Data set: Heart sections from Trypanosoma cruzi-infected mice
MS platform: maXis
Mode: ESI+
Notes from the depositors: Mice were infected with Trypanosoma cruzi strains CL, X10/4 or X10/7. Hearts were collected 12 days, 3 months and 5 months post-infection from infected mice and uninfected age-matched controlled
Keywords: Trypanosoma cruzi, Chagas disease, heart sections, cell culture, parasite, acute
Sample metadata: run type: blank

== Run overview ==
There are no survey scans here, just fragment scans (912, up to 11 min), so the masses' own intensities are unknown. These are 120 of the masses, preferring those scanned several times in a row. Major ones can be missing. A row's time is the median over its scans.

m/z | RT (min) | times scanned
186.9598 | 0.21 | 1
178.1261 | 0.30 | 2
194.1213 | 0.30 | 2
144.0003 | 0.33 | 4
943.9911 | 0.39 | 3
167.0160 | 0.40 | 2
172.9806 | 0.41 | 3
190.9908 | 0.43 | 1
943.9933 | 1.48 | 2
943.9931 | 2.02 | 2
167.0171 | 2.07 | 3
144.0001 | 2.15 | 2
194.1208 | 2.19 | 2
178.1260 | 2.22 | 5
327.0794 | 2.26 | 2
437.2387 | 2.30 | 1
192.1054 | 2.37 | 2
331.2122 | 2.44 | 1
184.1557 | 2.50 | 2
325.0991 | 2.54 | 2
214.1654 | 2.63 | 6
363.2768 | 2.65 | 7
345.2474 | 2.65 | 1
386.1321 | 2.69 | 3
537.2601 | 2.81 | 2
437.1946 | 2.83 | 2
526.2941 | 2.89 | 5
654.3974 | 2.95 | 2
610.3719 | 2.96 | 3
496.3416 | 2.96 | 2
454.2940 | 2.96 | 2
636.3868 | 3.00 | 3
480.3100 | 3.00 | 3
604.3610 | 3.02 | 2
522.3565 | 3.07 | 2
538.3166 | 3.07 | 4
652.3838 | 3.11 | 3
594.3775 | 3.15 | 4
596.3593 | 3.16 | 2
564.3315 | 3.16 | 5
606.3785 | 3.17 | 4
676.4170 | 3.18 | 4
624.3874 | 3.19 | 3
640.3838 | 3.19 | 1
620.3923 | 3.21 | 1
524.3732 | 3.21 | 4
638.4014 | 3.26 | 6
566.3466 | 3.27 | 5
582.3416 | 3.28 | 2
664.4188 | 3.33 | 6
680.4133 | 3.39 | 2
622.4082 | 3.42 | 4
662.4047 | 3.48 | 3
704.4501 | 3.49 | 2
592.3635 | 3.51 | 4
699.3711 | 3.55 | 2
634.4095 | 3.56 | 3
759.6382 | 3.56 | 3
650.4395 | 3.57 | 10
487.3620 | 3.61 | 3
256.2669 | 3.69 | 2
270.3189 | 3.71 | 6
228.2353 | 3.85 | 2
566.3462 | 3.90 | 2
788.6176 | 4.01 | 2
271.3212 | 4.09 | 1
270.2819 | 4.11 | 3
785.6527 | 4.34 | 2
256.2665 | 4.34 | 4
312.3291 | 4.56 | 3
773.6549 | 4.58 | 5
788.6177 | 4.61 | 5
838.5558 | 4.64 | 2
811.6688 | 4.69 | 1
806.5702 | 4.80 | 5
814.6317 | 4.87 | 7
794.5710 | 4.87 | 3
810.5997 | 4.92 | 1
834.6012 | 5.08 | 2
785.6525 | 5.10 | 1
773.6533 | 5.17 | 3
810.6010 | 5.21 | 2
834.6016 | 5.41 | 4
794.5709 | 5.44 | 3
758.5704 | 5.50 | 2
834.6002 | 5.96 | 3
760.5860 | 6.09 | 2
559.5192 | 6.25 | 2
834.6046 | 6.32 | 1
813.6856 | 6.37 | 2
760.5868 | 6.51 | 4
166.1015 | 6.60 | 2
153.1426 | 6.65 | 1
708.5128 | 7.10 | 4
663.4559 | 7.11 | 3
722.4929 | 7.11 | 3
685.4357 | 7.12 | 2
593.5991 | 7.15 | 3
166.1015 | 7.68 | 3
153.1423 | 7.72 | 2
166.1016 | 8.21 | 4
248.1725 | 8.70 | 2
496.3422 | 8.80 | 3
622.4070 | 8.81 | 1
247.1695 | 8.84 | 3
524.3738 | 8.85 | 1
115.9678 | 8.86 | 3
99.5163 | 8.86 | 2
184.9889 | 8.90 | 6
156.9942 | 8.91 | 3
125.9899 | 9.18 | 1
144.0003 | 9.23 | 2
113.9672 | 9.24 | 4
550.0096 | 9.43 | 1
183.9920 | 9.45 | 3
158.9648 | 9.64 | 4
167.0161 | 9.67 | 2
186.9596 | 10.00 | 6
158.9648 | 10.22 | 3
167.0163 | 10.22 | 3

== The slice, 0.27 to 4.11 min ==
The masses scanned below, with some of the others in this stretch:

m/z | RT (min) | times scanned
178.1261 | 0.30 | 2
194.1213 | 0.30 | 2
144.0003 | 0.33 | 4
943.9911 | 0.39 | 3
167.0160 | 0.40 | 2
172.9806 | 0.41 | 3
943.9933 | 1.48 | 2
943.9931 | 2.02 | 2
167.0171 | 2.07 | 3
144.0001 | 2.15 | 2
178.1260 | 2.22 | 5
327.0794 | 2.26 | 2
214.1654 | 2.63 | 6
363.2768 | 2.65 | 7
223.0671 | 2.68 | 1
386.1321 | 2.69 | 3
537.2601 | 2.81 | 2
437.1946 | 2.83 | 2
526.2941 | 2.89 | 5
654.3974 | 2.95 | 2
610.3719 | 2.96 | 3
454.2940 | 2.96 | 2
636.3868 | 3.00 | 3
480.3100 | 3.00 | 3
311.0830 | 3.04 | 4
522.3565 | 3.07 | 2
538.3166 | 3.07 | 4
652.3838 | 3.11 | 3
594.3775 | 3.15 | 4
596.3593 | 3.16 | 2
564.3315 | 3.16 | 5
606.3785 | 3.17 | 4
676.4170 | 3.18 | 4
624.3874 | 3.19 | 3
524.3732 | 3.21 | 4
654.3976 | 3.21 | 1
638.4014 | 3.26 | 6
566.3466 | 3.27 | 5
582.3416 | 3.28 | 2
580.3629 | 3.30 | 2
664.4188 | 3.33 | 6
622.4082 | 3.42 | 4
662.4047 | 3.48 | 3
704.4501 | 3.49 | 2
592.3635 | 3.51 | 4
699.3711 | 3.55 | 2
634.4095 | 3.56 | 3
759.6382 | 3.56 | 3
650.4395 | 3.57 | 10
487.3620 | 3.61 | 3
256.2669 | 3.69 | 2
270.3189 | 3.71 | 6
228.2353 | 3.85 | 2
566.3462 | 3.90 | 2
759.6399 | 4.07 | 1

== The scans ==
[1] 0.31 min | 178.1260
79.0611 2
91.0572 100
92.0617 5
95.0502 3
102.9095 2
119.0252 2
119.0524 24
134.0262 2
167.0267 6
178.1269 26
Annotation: Tentative formulas, best first: C8H20NOS+, score 0.32. Mass differences fit C3H9N to 119.0524.

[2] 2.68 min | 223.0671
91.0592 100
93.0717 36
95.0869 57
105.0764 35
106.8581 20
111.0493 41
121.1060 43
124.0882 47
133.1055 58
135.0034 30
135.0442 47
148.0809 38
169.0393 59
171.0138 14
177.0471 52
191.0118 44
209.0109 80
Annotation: No confident match or formula.

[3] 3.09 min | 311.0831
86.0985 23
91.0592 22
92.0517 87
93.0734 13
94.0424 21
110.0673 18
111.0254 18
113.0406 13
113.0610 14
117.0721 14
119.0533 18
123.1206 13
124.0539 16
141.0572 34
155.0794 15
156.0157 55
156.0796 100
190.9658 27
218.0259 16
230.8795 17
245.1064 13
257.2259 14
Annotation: Tentatively Sulfadimethoxine, COc1cc(NS(=O)(=O)c2ccc(N)cc2)nc(OC)n1 (C12H14N4O4S, [M+H]+). Likely class: Benzene and substituted derivatives.
Chance of each structure for C12H14N4O4S [M+H]+:
- Sulfadimethoxine, COc1cc(NS(=O)(=O)c2ccc(N)cc2)nc(OC)n1: 0.70
- Sulfadoxine, COc1ncnc(NS(=O)(=O)c2ccc(N)cc2)c1OC: 0.10
- sulphamoprine, COc1cc(OC)nc(NS(=O)(=O)c2ccc(N)cc2)n1: 0.09
- something else: 0.11
Fragment ions:
- m/z 91.0592 C4H11S+
- m/z 92.0517 C3H10NS+
- m/z 111.0254 C6H7S+
- m/z 113.0610 C6H9O2+ loss of C6H6N4O2S
- m/z 119.0533 C5H11OS+ loss of C7H4N4O3
- m/z 156.0796 C11H10N+ loss of CH5N3O4S
- m/z 245.1064 C12H13N4O2+ loss of H2O2S

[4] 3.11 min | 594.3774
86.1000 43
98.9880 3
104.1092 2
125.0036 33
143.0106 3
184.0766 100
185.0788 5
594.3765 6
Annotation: Likely the lipid PC 21:1;O (C29H57NO9P, [M]+).

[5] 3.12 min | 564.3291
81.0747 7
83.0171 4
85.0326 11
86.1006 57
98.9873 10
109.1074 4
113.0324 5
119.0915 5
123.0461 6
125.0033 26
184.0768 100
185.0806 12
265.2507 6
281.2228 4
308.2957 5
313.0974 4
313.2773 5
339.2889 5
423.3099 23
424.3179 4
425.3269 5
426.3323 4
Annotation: Tentative composition C27H51NO9P+. Likely class: Glycerophospholipids.
Fragment ions:
- m/z 123.0461 C7H7O2+
- m/z 265.2507 C18H33O+
- m/z 281.2228 C14H34O3P+
- m/z 308.2957 C20H38NO+
- m/z 339.2889 C21H39O3+
- m/z 423.3099 C25H43O5+ loss of C2H8NO4P
- m/z 424.3179 C21H47NO5P+ loss of C6H4O4
- m/z 425.3269 C25H45O5+ loss of C2H6NO4P

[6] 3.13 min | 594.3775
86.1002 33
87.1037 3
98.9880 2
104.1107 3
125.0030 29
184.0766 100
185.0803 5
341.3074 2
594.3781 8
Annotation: Likely the lipid PC 21:1;O (C29H57NO9P, [M]+).

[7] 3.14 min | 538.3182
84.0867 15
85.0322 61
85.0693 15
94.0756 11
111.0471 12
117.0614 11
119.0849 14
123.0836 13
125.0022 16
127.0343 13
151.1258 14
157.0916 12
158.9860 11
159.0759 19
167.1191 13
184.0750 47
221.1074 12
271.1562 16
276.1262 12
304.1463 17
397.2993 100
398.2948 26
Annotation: Tentative composition C25H49NO9P+. A better scan would help confirm this.
Fragment ions:
- m/z 119.0849 C9H11+
- m/z 158.9860 C5H4O4P+
- m/z 271.1562 C14H23O5+
- m/z 276.1262 C15H18NO4+
- m/z 397.2993 C23H41O5+ loss of C2H8NO4P

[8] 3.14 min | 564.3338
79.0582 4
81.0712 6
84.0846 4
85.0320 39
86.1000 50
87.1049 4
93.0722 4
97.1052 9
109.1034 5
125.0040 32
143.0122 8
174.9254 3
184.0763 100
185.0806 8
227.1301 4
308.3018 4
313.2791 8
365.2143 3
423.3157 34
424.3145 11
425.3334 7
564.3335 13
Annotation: Tentative composition C27H51NO9P+.
Fragment ions:
- m/z 81.0712 C6H9+
- m/z 423.3157 C25H43O5+ loss of C2H8NO4P
- m/z 424.3145 C21H47NO5P+ loss of C6H4O4
- m/z 564.3335 C27H51NO9P+ (precursor)

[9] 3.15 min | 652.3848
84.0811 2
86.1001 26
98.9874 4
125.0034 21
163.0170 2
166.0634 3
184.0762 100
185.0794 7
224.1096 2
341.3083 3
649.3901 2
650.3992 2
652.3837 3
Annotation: Tentative composition C31H59NO11P+.

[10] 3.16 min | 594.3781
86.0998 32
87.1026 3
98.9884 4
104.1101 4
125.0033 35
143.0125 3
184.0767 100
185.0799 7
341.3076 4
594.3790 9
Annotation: Likely the lipid PC 21:1;O (C29H57NO9P, [M]+).

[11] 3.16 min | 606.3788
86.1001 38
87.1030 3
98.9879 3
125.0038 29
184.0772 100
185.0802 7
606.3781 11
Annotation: A weak lead: PC 22:2;O, C30H56NO9P, [M+H]+.

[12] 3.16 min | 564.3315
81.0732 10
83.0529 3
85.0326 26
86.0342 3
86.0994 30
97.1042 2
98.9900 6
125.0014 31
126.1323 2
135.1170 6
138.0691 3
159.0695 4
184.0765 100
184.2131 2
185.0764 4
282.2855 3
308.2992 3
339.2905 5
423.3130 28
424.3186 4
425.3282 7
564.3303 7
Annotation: Tentative composition C27H51NO9P+. Likely class: Glycerophospholipids.
Fragment ions:
- m/z 135.1170 C10H15+
- m/z 339.2905 C21H39O3+
- m/z 423.3130 C25H43O5+ loss of C2H8NO4P
- m/z 425.3282 C25H45O5+ loss of C2H6NO4P
- m/z 564.3303 C27H51NO9P+ (precursor)

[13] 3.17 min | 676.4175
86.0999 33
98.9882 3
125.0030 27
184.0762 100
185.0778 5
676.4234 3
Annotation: Likely the lipid PC 26:3;O2 (C34H62NO10P, [M+H]+). A better scan would help confirm this.

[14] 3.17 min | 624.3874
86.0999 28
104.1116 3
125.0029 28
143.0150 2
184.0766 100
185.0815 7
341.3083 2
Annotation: A weak lead: PC 22:1;O2, C30H58NO10P, [M+H]+.

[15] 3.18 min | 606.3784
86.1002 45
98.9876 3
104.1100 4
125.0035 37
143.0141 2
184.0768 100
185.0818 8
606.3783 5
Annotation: Comes out with scan 14, and together they fit one molecule, C30H58NO10P, as [M+H]+ there and [M+H-H2O]+ here. Without that clue: A weak lead: PC 22:2;O, C30H56NO9P, [M+H]+.

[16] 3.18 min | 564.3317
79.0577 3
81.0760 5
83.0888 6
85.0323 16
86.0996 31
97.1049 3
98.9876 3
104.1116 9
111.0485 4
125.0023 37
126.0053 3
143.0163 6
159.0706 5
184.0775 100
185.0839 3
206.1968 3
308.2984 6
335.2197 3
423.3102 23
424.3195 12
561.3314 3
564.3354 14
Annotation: Tentative composition C27H51NO9P+. Likely class: Glycerophospholipids. A better scan would help confirm this.
Fragment ions:
- m/z 308.2984 C20H38NO+
- m/z 423.3102 C25H43O5+ loss of C2H8NO4P
- m/z 424.3195 C21H47NO5P+ loss of C6H4O4
- m/z 564.3354 C27H51NO9P+ (precursor)

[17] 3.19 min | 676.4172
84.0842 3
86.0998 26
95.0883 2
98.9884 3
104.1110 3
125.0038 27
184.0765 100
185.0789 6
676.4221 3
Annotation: A weak lead: PC 26:3;O2, C34H62NO10P, [M+H]+.

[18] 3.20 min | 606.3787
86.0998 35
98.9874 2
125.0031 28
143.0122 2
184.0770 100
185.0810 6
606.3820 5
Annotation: Comes out with scan 14, and the two masses fit one molecule, C30H58NO10P, as [M+H]+ there and [M+H-H2O]+ here. Without that clue: A weak lead: PC 22:2;O, C30H56NO9P, [M+H]+.

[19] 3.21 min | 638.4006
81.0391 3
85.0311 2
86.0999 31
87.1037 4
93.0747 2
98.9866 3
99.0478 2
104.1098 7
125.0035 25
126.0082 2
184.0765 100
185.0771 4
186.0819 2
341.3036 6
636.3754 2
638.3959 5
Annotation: A weak lead: PC 23:1;O2, C31H60NO10P, [M+H]+.
Fragment ions:
- m/z 341.3036 C21H41O3+
- m/z 638.3959 C31H61NO10P+ (precursor)

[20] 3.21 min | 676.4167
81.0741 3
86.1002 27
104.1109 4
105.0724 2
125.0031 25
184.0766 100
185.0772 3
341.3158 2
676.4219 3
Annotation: A weak lead: PC 26:3;O2, C34H62NO10P, [M+H]+.

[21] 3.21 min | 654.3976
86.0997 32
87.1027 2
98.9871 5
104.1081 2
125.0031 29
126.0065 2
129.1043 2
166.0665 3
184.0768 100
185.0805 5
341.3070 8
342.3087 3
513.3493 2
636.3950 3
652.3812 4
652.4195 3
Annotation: Tentative composition C31H61NO11P+. This ion alone may not settle the call.
Fragment ions:
- m/z 341.3070 C21H41O3+

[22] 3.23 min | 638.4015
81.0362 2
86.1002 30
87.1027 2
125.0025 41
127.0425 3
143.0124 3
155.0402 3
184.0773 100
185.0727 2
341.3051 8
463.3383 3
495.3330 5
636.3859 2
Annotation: A weak lead: PC 23:1;O2, C31H60NO10P, [M+H]+.
Fragment ions:
- m/z 341.3051 C21H41O3+
- m/z 495.3330 C28H47O7+

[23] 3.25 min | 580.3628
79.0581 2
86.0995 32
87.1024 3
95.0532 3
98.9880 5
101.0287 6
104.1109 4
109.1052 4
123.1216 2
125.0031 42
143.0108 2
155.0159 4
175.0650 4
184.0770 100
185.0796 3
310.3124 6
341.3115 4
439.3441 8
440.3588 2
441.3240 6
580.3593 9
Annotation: Tentative composition C28H55NO9P+. Likely class: Glycerophospholipids. A better scan would help confirm this.
Fragment ions:
- m/z 310.3124 C20H40NO+
- m/z 439.3441 C26H47O5+ loss of C2H8NO4P
- m/z 441.3240 C25H45O6+ loss of C3H10NO3P
- m/z 580.3593 C28H55NO9P+ (precursor)

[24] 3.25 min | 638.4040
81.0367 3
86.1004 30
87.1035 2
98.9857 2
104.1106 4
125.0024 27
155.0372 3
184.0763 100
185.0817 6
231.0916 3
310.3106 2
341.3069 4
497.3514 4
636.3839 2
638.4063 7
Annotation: A weak lead: PC 23:1;O2, C31H60NO10P, [M+H]+.
Fragment ions:
- m/z 497.3514 C28H49O7+
- m/z 638.4063 C31H61NO10P+ (precursor)

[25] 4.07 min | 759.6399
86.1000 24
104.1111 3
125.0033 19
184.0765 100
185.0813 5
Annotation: Likely the lipid SM 38:1;O2 (C43H87N2O6P, [M+H]+). A better scan would help confirm this.

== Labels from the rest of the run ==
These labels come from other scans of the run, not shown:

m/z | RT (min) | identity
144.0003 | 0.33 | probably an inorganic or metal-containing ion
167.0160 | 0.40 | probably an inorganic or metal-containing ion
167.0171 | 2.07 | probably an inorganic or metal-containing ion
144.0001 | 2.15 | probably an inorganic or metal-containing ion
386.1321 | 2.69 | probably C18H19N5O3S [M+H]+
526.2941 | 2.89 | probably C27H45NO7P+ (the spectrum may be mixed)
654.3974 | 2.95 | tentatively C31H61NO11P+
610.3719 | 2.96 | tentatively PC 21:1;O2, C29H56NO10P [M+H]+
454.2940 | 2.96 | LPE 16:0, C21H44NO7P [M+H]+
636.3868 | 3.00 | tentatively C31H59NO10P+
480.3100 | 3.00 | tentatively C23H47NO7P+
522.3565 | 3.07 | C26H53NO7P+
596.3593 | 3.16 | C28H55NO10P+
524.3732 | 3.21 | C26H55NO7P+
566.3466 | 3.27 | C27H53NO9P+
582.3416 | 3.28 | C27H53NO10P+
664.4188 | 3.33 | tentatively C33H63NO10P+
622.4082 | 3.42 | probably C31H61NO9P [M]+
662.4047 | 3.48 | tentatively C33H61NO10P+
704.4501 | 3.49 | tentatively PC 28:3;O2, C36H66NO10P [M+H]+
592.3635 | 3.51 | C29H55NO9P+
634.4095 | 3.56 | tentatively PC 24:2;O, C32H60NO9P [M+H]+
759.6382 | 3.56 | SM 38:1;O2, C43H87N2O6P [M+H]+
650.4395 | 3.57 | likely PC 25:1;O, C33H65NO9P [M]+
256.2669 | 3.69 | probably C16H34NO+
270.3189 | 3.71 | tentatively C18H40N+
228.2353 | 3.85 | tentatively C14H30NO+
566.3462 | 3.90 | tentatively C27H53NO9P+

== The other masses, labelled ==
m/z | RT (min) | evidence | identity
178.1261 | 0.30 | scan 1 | unknown
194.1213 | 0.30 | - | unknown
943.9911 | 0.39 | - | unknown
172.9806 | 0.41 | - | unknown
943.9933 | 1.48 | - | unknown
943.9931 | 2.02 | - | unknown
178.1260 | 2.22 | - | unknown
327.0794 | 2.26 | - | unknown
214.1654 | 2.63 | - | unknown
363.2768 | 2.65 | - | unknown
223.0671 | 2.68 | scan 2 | unknown
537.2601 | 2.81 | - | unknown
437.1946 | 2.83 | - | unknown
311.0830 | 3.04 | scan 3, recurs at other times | tentatively Sulfadimethoxine, C12H14N4O4S [M+H]+, often an added standard (perhaps background, or a peak's tail)
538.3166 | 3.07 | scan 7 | tentatively C25H49NO9P+
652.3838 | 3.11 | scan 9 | tentatively C31H59NO11P+
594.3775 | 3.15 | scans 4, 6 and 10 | likely PC 21:1;O, C29H57NO9P [M]+
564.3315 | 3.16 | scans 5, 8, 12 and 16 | tentatively C27H51NO9P+
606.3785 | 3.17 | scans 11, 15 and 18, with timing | tentatively PC 22:2;O, C30H56NO9P [M+H]+, though it may just be [M+H-H2O]+ of the molecule that gives 624.3874 (tentatively PC 22:1;O2)
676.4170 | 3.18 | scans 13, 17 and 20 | likely PC 26:3;O2, C34H62NO10P [M+H]+
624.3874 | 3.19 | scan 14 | tentatively PC 22:1;O2, C30H58NO10P [M+H]+
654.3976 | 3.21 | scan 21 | tentatively C31H61NO11P+
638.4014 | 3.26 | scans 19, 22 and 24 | tentatively PC 23:1;O2, C31H60NO10P [M+H]+
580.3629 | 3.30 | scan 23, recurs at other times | tentatively C28H55NO9P+ (perhaps background, or a peak's tail)
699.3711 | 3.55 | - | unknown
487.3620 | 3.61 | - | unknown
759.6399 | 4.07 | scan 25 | likely SM 38:1;O2, C43H87N2O6P [M+H]+